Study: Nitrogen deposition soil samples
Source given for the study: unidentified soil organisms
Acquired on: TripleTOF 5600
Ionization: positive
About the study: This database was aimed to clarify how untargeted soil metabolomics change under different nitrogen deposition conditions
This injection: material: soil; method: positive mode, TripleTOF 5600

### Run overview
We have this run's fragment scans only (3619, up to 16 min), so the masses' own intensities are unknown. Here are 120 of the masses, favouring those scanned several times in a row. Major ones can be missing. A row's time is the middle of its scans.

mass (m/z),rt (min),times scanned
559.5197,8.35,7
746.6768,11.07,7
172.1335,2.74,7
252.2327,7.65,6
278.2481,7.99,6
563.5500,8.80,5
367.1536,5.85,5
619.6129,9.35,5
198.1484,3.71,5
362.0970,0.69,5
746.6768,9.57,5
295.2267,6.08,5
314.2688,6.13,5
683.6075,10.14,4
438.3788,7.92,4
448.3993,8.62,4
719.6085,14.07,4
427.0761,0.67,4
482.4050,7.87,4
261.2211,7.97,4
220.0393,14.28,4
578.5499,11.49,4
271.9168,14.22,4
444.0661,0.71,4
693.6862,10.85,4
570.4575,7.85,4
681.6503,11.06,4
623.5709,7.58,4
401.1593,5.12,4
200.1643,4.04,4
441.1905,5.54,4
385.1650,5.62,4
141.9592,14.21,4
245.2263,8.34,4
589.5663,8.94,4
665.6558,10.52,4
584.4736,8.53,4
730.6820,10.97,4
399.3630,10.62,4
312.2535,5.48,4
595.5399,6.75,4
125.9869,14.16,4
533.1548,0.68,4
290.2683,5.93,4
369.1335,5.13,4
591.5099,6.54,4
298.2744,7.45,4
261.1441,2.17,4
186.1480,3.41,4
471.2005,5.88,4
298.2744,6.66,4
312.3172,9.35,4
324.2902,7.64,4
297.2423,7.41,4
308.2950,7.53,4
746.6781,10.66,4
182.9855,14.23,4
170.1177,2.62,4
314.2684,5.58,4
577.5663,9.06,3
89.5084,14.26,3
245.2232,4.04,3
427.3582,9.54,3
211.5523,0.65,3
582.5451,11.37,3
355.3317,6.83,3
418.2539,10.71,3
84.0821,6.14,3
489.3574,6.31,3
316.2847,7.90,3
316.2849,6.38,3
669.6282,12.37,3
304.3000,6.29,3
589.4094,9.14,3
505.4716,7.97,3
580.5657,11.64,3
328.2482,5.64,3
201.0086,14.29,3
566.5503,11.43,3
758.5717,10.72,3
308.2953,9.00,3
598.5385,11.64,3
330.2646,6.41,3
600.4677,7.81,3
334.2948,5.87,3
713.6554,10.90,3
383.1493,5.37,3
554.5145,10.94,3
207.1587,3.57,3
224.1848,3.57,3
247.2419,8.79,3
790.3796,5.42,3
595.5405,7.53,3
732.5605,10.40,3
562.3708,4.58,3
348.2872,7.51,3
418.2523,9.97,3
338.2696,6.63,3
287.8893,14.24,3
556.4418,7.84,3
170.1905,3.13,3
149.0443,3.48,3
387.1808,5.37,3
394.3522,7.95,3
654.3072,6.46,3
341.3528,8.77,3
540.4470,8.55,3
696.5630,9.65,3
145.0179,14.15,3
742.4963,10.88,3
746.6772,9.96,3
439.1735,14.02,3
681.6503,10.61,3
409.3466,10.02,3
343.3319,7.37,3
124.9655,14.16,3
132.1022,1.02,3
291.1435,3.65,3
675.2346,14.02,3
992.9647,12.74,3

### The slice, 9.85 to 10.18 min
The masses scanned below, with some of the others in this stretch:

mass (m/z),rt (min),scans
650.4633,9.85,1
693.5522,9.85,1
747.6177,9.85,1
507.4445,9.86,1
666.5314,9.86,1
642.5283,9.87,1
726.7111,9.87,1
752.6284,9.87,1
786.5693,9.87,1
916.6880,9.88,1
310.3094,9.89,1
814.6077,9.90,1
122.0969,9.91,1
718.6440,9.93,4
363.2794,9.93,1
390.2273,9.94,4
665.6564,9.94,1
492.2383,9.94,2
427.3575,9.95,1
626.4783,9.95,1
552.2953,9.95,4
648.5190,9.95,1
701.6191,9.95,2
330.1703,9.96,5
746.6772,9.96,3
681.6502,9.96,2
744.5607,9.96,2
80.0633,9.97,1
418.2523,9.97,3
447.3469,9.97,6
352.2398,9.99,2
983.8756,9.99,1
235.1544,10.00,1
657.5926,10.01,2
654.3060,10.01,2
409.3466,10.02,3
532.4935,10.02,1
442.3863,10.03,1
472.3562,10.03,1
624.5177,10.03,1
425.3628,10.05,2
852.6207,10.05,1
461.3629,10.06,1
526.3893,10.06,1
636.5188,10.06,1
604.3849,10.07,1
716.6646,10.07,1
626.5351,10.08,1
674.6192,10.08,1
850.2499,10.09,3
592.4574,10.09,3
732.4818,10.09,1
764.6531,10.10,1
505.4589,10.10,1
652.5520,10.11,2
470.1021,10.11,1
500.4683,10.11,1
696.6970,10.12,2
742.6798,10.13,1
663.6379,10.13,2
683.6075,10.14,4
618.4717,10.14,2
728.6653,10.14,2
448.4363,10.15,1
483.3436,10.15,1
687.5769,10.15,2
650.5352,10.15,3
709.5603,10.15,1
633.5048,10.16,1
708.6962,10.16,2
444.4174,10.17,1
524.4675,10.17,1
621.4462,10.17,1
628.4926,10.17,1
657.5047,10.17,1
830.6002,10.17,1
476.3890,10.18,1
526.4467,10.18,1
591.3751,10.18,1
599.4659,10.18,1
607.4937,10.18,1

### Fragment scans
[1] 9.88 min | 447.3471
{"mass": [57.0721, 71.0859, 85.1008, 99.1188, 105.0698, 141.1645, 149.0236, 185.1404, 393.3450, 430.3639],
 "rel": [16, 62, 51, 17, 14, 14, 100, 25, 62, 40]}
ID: Ion C28H47O4+, likely [M+H]+ of C28H46O4; structure open. Estimated probability 0.93.
Peak formulas, by exact mass: 149.0236 C8H5O3+; 141.1645 C10H21+; 105.0698 C8H9+; 85.1008 C6H13+; 71.0859 C5H11+

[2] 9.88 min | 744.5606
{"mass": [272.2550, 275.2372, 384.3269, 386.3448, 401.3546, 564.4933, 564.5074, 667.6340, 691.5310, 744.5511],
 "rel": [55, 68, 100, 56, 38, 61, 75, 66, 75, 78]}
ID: Formula: undetermined. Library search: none.

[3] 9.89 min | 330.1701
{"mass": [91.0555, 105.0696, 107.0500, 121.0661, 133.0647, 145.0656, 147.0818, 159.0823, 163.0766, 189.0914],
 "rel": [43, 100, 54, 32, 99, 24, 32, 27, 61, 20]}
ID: Tentatively c1cc(OCC2CO2)ccc1Cc1ccc(OCC2CO2)cc1 or a related isomer (C19H20O4, [M+NH4]+). Estimated probability 0.56. Class: Benzene and substituted derivatives.
Peak formulas, by exact mass: 189.0914 C12H13O2+; 163.0766 C10H11O2+; 145.0656 C10H9O+; 133.0647 C9H9O+; 107.0500 C7H7O+; 105.0696 C8H9+
Structure candidates for C19H20O4 [M+NH4]+, most likely first: c1cc(OCC2CO2)ccc1Cc1ccc(OCC2CO2)cc1, p=30%; c1ccc(OCC2CO2)c(Cc2ccccc2OCC2CO2)c1, p=12%; c1ccc(OCC2CO2)c(Cc2ccc(OCC3CO3)cc2)c1, p=7%; something else, p=51%

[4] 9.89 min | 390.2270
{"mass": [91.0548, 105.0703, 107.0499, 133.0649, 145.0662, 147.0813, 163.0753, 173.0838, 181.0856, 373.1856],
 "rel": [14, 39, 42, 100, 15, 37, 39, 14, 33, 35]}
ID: Ion formula C22H32NO5+; adduct and structure open. Estimated probability 0.99.
Peak formulas, by exact mass: 181.0856 C10H13O3+; 173.0838 C11H11NO+•; 163.0753 C10H11O2+; 147.0813 C10H11O+; 133.0649 C9H9O+; 107.0499 C7H7O+; 105.0703 C8H9+; 91.0548 C7H7+

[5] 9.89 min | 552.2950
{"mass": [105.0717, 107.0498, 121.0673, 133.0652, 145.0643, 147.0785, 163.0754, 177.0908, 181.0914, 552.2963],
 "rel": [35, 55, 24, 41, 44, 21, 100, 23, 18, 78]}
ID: Ion formula probably C32H42NO7+. This scan alone may not settle the call. Estimated probability 0.79.
Peak formulas, by exact mass: 552.2963 precursor; 177.0908 C11H13O2+; 163.0754 C10H11O2+; 145.0643 C10H9O+; 133.0652 C9H9O+; 107.0498 C7H7O+

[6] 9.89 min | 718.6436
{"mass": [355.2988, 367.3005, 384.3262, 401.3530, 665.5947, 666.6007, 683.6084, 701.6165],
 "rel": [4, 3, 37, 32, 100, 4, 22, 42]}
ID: Ion C44H84N3O4+, likely [M+NH4]+ of C44H80N2O4; structure open. Estimated probability 0.72.
Peak formulas, by exact mass: 701.6165 C44H81N2O4+ (NH3 lost); 683.6084 C44H79N2O3+ (H2O + NH3 lost); 665.5947 C44H77N2O2+ (2 H2O + NH3 lost); 401.3530 C26H45N2O+; 384.3262 C26H42NO+

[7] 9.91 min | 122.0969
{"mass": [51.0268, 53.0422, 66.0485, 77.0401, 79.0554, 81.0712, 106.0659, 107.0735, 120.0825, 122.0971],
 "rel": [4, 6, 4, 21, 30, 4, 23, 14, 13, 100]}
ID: Ion formula probably C8H12N+. This spectrum alone may not be enough to confirm it. Estimated probability 0.63.
Peak formulas, by exact mass: 122.0971 precursor; 107.0735 C7H9N+•; 106.0659 C7H8N+ (CH4 lost); 79.0554 C6H7+ (C2H5N lost)
Structure candidates for C8H11N [M+H]+, most likely first: 2,4,6-Trimethylpyridine, Cc1cc(C)nc(C)c1, p=15%; 2,3,6-trimethylpyridine, Cc1ccc(C)c(C)n1, p=3%; something else, p=82%

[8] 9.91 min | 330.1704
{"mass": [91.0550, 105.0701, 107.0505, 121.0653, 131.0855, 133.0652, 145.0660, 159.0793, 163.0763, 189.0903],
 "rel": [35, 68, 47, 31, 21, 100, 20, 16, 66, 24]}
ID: Level 3: C19H20O4 | [M+NH4]+ | 2,2`-{Methylenebis[(4,1-phenylene)oxymethylene]}bis(oxirane) or isomer | c1cc(OCC2CO2)ccc1Cc1ccc(OCC2CO2)cc1.
Peak formulas, by exact mass: 189.0903 C12H13O2+; 163.0763 C10H11O2+; 145.0660 C10H9O+; 133.0652 C9H9O+; 121.0653 C8H9O+; 91.0550 C7H7+

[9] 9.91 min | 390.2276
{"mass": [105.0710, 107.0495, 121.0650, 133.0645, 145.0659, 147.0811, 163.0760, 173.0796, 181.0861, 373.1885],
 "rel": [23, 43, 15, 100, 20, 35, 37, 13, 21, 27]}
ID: Ion formula C22H32NO5+; adduct and structure open. Estimated probability 0.99.
Peak formulas, by exact mass: 181.0861 C10H13O3+; 163.0760 C10H11O2+; 147.0811 C10H11O+; 145.0659 C10H9O+; 133.0645 C9H9O+; 121.0650 C8H9O+; 107.0495 C7H7O+; 105.0710 C8H9+

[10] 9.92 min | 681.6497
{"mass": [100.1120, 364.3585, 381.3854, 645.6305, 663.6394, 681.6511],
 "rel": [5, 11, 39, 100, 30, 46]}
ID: Ion formula C42H85N2O4+; adduct and structure open. Estimated probability 0.98. Class: Fatty Acyls.
Peak formulas, by exact mass: 681.6511 precursor; 663.6394 C42H83N2O3+ (H2O lost); 645.6305 C42H81N2O2+ (2 H2O lost); 381.3854 C24H49N2O+; 364.3585 C24H46NO+; 100.1120 C6H14N+

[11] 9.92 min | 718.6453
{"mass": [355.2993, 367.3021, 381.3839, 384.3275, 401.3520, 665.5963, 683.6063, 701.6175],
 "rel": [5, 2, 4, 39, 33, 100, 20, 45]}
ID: Ion C44H84N3O4+, likely [M+NH4]+ of C44H80N2O4; structure open. Estimated probability 0.72.
Peak formulas, by exact mass: 701.6175 C44H81N2O4+ (NH3 lost); 683.6063 C44H79N2O3+ (H2O + NH3 lost); 665.5963 C44H77N2O2+ (2 H2O + NH3 lost); 401.3520 C26H45N2O+; 384.3275 C26H42NO+; 355.2993 C25H39O+

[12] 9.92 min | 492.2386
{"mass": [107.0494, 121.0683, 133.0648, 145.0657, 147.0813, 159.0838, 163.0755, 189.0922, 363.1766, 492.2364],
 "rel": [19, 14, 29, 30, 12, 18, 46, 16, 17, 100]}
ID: Ion formula C29H34NO6+; adduct and structure open. Estimated probability 0.99.
Peak formulas, by exact mass: 492.2364 precursor; 363.1766 C27H23O+; 189.0922 C12H13O2+; 163.0755 C10H11O2+; 147.0813 C10H11O+; 145.0657 C10H9O+; 133.0648 C9H9O+; 107.0494 C7H7O+

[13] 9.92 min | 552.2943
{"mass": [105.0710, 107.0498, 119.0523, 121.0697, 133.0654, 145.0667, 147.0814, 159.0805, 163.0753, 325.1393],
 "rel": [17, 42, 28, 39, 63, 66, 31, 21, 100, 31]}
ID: Ion formula probably C32H42NO7+. This scan alone may not settle the call. Estimated probability 0.78.
Peak formulas, by exact mass: 163.0753 C10H11O2+; 159.0805 C11H11O+; 147.0814 C10H11O+; 133.0654 C9H9O+; 107.0498 C7H7O+; 105.0710 C8H9+

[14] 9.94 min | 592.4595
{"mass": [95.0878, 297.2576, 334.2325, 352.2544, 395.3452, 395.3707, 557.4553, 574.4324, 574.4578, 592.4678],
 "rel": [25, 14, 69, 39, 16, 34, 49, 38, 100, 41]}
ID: Ion formula C32H66NO6S+; adduct and structure open. This scan alone may not settle the call.

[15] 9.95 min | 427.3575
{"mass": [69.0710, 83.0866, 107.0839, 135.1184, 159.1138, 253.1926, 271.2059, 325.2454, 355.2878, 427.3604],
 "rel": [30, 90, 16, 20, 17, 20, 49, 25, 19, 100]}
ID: Ion C29H47O2+, likely [M+H]+ of C29H46O2; structure open. Estimated probability 0.90. Class: Steroids and steroid derivatives.
Peak formulas, by exact mass: 427.3604 precursor; 271.2059 C19H27O+; 83.0866 C6H11+; 69.0710 C5H9+
Structure candidates for C29H46O2 [M+H]+, most likely first: 6-Hydroxystigmasta-4,22-dien-3-one, CCC(C=CC(C)C1CCC2C3CC(O)C4=CC(=O)CCC4(C)C3CCC12C)C(C)C, p=10%; 7-Oxostigmasterol, CCC(C=CC(C)C1CCC2C3C(=O)C=C4CC(O)CCC4(C)C3CCC12C)C(C)C, p=10%; CCC(C=CC(C)C1CCC2C3CC(=O)C4CC5OC5CC4(C)C3CCC12C)C(C)C, p=7%; CCC(C=CC(C)C1CCC2C3CC=C4CC(O)CC(=O)C4(C)C3CCC12C)C(C)C, p=4%; something else, p=69%

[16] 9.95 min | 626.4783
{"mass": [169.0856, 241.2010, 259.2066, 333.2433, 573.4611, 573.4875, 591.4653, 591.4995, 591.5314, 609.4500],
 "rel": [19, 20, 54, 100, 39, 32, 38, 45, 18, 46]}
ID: Ion formula C39H64NO5+; adduct and structure open. Estimated probability 0.95.
Peak formulas, by exact mass: 609.4500 C39H61O5+ (NH3 lost); 591.4653 C39H61NO3+•; 333.2433 C21H33O3+; 259.2066 C18H27O+; 169.0856 C9H13O3+

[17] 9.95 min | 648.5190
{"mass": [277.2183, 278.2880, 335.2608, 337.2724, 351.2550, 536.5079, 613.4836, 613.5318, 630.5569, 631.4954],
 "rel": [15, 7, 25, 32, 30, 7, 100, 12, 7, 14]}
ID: Ion formula C39H70NO6+; adduct and structure open. Estimated probability 0.99. Class: Glycerolipids.
Peak formulas, by exact mass: 631.4954 C39H67O6+ (NH3 lost); 613.4836 C39H65O5+ (H2O + NH3 lost); 536.5079 C34H66NO3+; 351.2550 C21H35O4+; 337.2724 C21H37O3+; 277.2183 C18H29O2+

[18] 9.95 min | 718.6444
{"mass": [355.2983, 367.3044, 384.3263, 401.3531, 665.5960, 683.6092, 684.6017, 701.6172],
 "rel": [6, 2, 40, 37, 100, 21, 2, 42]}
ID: Ion C44H84N3O4+, likely [M+NH4]+ of C44H80N2O4; structure open. Estimated probability 0.72.
Peak formulas, by exact mass: 701.6172 C44H81N2O4+ (NH3 lost); 683.6092 C44H79N2O3+ (H2O + NH3 lost); 665.5960 C44H77N2O2+ (2 H2O + NH3 lost); 401.3531 C26H45N2O+; 384.3263 C26H42NO+

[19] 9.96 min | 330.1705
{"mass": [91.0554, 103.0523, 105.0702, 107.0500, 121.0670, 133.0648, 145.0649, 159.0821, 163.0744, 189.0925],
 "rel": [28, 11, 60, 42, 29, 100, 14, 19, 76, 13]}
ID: Tentatively c1cc(OCC2CO2)ccc1Cc1ccc(OCC2CO2)cc1 or a related isomer (C19H20O4, [M+NH4]+). Estimated probability 0.55. Class: Benzene and substituted derivatives.
Peak formulas, by exact mass: 189.0925 C12H13O2+; 145.0649 C10H9O+; 133.0648 C9H9O+; 107.0500 C7H7O+; 105.0702 C8H9+; 91.0554 C7H7+
Structure candidates for C19H20O4 [M+NH4]+, most likely first: c1cc(OCC2CO2)ccc1Cc1ccc(OCC2CO2)cc1, p=30%; c1ccc(OCC2CO2)c(Cc2ccccc2OCC2CO2)c1, p=12%; c1ccc(OCC2CO2)c(Cc2ccc(OCC3CO3)cc2)c1, p=7%; something else, p=51%

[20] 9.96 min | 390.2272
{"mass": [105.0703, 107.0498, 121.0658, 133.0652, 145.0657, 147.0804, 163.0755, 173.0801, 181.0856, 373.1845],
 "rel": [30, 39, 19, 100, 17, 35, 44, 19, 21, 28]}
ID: Ion formula C22H32NO5+; adduct and structure open. Estimated probability 0.99.
Peak formulas, by exact mass: 181.0856 C10H13O3+; 173.0801 C8H13O4+; 163.0755 C10H11O2+; 147.0804 C10H11O+; 145.0657 C10H9O+; 133.0652 C9H9O+; 121.0658 C8H9O+; 107.0498 C7H7O+; 105.0703 C8H9+

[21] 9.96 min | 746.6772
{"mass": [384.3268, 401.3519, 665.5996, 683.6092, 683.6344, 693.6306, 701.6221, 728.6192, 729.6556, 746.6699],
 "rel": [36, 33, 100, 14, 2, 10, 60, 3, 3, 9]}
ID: Losses from the precursor: C2H7N to 701.6221. Tentative formulas, best first: C46H88N3O4+ 0.18. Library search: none.

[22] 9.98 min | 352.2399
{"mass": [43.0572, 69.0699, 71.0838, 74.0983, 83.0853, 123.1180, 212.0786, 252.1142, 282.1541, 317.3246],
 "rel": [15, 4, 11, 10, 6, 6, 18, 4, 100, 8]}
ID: Low-mass fragments fit 123.1180 C9H15+, 83.0853 C6H11+. Formula: undetermined. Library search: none.

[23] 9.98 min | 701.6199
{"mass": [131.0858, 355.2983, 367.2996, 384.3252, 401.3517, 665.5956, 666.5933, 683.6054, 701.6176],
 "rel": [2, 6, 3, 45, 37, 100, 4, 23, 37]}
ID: Tentatively CCCCCCC(O)CCCCCCCCCCC(=O)NCc1cccc(CNC(=O)CCCCCCCCCCC(O)CCCCCC)c1 or a related isomer (C44H80N2O4, [M+H]+). Estimated probability 0.55.
Peak formulas, by exact mass: 701.6176 precursor; 683.6054 C44H79N2O3+ (H2O lost); 665.5956 C44H77N2O2+ (2 H2O lost); 401.3517 C26H45N2O+; 384.3252 C26H42NO+

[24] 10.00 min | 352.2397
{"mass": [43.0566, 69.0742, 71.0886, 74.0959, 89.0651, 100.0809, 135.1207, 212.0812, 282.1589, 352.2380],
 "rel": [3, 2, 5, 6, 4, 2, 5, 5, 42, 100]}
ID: Likely CCC(C)(C)c1cc(-n2nc3ccccc3n2)c(O)c(C(C)(C)CC)c1 (C22H29N3O, [M+H]+). Estimated probability 0.87. Class: Azoles. This scan alone may not settle the call.
Peak formulas, by exact mass: 352.2380 precursor; 282.1589 C17H20N3O+ (C5H10 lost); 212.0812 C12H10N3O+; 74.0959 C4H12N+
Structure candidates for C22H29N3O [M+H]+, most likely first: CCC(C)(C)c1cc(-n2nc3ccccc3n2)c(O)c(C(C)(C)CC)c1, p=87%; something else, p=13%

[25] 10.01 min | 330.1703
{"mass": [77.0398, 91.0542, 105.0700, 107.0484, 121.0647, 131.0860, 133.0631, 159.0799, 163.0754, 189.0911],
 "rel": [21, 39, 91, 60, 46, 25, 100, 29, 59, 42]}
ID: Ion formula C19H24NO4+; adduct and structure open. Estimated probability 1.00. Class: Benzene and substituted derivatives.
Peak formulas, by exact mass: 189.0911 C12H13O2+; 163.0754 C10H11O2+; 159.0799 C11H11O+; 131.0860 C10H11+; 121.0647 C8H9O+; 107.0484 C7H7O+; 105.0700 C8H9+; 91.0542 C7H7+; 77.0398 C6H5+

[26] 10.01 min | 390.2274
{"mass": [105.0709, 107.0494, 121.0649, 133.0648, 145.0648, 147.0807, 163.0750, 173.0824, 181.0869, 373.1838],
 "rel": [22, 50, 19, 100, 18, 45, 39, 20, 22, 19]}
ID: Ion formula C22H32NO5+; adduct and structure open. Estimated probability 0.99.
Peak formulas, by exact mass: 181.0869 C10H13O3+; 163.0750 C10H11O2+; 147.0807 C10H11O+; 145.0648 C10H9O+; 133.0648 C9H9O+; 121.0649 C8H9O+; 107.0494 C7H7O+; 105.0709 C8H9+

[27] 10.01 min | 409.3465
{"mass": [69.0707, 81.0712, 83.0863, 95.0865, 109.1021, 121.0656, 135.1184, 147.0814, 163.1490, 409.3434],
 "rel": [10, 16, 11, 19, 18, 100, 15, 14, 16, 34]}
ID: Elutes with scan 15, and together they fit one molecule, C29H46O2, as [M+H]+ there and [M+H-H2O]+ here. So this ion is probably C29H45O+.
Peak formulas, by exact mass: 409.3434 precursor; 163.1490 C12H19+; 147.0814 C10H11O+; 121.0656 C8H9O+; 109.1021 C8H13+; 95.0865 C7H11+; 83.0863 C6H11+; 69.0707 C5H9+
Structure candidates for C29H44O [M+H]+, most likely first: C=C(C)C(CC)CCC(C)C1CCC2C3CCC4=CC(=O)C=CC4(C)C3CCC12C (in silico), p=14%; something else, p=86%

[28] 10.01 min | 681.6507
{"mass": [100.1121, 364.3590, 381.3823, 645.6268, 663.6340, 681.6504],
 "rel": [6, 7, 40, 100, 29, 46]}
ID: Ion C42H85N2O4+, likely [M+H]+ of C42H84N2O4; structure open. Estimated probability 0.98. Class: Fatty Acyls.
Peak formulas, by exact mass: 681.6504 precursor; 645.6268 C42H81N2O2+ (2 H2O lost); 381.3823 C24H49N2O+; 364.3590 C24H46NO+; 100.1121 C6H14N+
Structure candidates for C42H84N2O4 [M+H]+, most likely first: CCCCCCC(O)CCCCCCCCCCC(=O)NCCCCCCNC(=O)CCCCCCCCCCC(O)CCCCCC, p=46%; CCCCCCCCC(O)CCCCCCCCC(=O)NCCCCCCNC(=O)CCCCCCCCC(O)CCCCCCCC, p=5%; something else, p=49%

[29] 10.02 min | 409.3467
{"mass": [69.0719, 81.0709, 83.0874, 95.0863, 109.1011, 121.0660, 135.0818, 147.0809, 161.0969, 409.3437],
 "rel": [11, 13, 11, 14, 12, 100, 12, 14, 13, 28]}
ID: Elutes with scan 15, and together they fit one molecule, C29H46O2, as [M+H]+ there and [M+H-H2O]+ here. That would make the ion C29H45O+.
Peak formulas, by exact mass: 409.3437 precursor; 161.0969 C11H13O+; 147.0809 C10H11O+; 121.0660 C8H9O+; 109.1011 C8H13+; 95.0863 C7H11+; 81.0709 C6H9+
Structure candidates for C29H44O [M+H]+, most likely first: C=C(C)C(CC)CCC(C)C1CCC2C3CCC4=CC(=O)C=CC4(C)C3CCC12C (in silico), p=14%; something else, p=86%

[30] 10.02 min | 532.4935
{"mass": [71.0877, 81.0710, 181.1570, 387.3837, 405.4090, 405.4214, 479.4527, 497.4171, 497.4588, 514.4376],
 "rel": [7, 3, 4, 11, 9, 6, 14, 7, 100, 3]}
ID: Losses from the precursor: H2O + NH3 to 497.4588. Tentative formulas, best first: C31H66NO5+ 0.65. The first would be C31H62O5 as [M+NH4]+. Under C31H66NO5+: assigned ions: 497.4588 C31H61O4+, 405.4090 C28H53O+, 387.3837 C24H51O3+. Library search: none.

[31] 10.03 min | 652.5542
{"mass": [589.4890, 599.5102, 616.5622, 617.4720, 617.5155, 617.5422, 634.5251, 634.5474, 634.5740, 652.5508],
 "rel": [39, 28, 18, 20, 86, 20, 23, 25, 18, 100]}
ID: Ion formula probably C39H74NO6+. This scan alone may not settle the call.

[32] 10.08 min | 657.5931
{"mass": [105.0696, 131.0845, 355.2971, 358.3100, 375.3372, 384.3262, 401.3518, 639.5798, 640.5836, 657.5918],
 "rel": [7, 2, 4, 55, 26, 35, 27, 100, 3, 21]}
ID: Ion formula probably C42H77N2O3+. Estimated probability 0.85. Class: Fatty Acyls.
Peak formulas, by exact mass: 657.5918 precursor; 639.5798 C42H75N2O2+ (H2O lost); 401.3518 C26H45N2O+; 384.3262 C26H42NO+; 375.3372 C24H43N2O+; 358.3100 C24H40NO+; 355.2971 C20H39N2O3+; 105.0696 C8H9+

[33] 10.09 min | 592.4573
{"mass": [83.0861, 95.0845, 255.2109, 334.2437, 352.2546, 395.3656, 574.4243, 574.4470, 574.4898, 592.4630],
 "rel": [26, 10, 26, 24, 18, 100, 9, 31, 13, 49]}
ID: Ion formula C35H62NO6+; adduct and structure open. Estimated probability 0.92. Class: Steroids and steroid derivatives.
Peak formulas, by exact mass: 592.4630 precursor; 574.4470 C35H60NO5+ (H2O lost); 395.3656 C29H47+; 255.2109 C19H27+; 83.0861 C6H11+

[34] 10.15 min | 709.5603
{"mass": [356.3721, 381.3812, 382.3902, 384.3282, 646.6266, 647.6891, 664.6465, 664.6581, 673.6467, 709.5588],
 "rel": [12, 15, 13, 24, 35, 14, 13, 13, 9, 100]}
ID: Formula: undetermined. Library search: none.

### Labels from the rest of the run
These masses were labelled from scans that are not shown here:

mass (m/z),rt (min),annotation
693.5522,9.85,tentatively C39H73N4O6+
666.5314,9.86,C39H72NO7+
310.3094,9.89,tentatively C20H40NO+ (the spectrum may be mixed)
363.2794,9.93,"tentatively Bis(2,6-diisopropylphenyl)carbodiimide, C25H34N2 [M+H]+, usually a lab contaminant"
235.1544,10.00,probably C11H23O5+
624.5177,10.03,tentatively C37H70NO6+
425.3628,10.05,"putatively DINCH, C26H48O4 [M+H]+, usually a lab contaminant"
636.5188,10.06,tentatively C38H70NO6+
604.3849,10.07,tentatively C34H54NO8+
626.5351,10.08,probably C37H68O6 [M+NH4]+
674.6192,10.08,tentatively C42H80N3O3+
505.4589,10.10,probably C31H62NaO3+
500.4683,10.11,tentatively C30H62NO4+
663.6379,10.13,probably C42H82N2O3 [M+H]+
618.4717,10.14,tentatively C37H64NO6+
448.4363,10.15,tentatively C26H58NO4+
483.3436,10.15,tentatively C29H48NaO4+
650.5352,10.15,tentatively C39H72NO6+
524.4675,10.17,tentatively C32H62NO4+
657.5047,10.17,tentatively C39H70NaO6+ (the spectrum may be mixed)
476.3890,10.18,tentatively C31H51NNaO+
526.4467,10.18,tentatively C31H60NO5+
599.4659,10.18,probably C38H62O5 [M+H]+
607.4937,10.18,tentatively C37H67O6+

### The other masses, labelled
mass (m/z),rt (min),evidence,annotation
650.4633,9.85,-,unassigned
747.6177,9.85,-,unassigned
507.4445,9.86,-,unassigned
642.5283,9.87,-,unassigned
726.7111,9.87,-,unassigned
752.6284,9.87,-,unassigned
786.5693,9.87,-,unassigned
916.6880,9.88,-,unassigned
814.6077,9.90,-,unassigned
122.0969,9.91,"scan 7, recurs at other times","tentatively C8H12N+ (perhaps background, or a peak's tail)"
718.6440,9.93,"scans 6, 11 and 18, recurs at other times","probably C44H80N2O4 [M+NH4]+ (perhaps background, or a peak's tail)"
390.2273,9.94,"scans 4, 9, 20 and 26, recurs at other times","C22H32NO5+ (perhaps background, or a peak's tail)"
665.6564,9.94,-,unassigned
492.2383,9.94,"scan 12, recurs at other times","C29H34NO6+ (perhaps background, or a peak's tail)"
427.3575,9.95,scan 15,probably C29H46O2 [M+H]+
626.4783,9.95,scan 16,C39H64NO5+
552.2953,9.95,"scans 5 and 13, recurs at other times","tentatively C32H42NO7+ (perhaps background, or a peak's tail)"
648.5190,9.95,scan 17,C39H70NO6+
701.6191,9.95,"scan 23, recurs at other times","tentatively CCCCCCC(O)CCCCCCCCCCC(=O)NCc1cccc(CNC(=O)CCCCCCCCCCC(O)CCCCCC)c1 or an isomer, C44H80N2O4 [M+H]+, usually a lab contaminant (perhaps background, or a peak's tail)"
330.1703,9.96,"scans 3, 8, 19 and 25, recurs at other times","tentatively c1cc(OCC2CO2)ccc1Cc1ccc(OCC2CO2)cc1 or an isomer, C19H20O4 [M+NH4]+, usually a lab contaminant (perhaps background, or a peak's tail)"
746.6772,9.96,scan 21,unassigned
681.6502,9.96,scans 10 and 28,probably C42H84N2O4 [M+H]+
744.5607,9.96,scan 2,unassigned
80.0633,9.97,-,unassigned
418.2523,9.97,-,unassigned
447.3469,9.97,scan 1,probably C28H46O4 [M+H]+
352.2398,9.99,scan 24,"likely CCC(C)(C)c1cc(-n2nc3ccccc3n2)c(O)c(C(C)(C)CC)c1, C22H29N3O [M+H]+, usually a lab contaminant"
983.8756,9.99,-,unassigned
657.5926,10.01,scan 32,tentatively C42H77N2O3+
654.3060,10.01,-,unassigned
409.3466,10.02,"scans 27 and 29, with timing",probably [M+H-H2O]+ of the molecule that gives 427.3575 (C29H46O2)
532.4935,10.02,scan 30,unassigned
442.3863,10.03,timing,"probably [M+NH4]+ of the molecule that gives 425.3628 (putatively DINCH), usually a lab contaminant"
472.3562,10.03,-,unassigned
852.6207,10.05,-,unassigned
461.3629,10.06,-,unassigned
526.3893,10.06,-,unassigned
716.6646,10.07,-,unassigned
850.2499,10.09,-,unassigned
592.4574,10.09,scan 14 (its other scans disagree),probably C32H66NO6S+
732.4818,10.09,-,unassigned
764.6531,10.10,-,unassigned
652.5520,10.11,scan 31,tentatively C39H74NO6+
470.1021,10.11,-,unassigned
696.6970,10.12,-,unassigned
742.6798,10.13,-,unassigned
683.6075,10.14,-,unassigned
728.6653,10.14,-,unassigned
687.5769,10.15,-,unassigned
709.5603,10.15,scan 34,unassigned
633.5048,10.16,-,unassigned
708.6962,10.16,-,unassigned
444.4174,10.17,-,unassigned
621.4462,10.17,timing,probably [M+Na]+ of the molecule that gives 599.4659 (C38H62O5)
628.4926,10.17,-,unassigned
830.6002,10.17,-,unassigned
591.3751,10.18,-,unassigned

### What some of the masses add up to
- At 9.95 min, 2 masses probably come from one molecule, C29H46O2: 427.3575 [M+H]+ and 409.3466 [M+H-H2O]+.
- At 10.05 min, 2 masses probably come from one molecule, putatively DINCH (C26H48O4), usually a lab contaminant: 425.3628 [M+H]+ and 442.3863 [M+NH4]+.
- At 10.18 min, 2 masses probably come from one molecule, C38H62O5: 599.4659 [M+H]+ and 621.4462 [M+Na]+.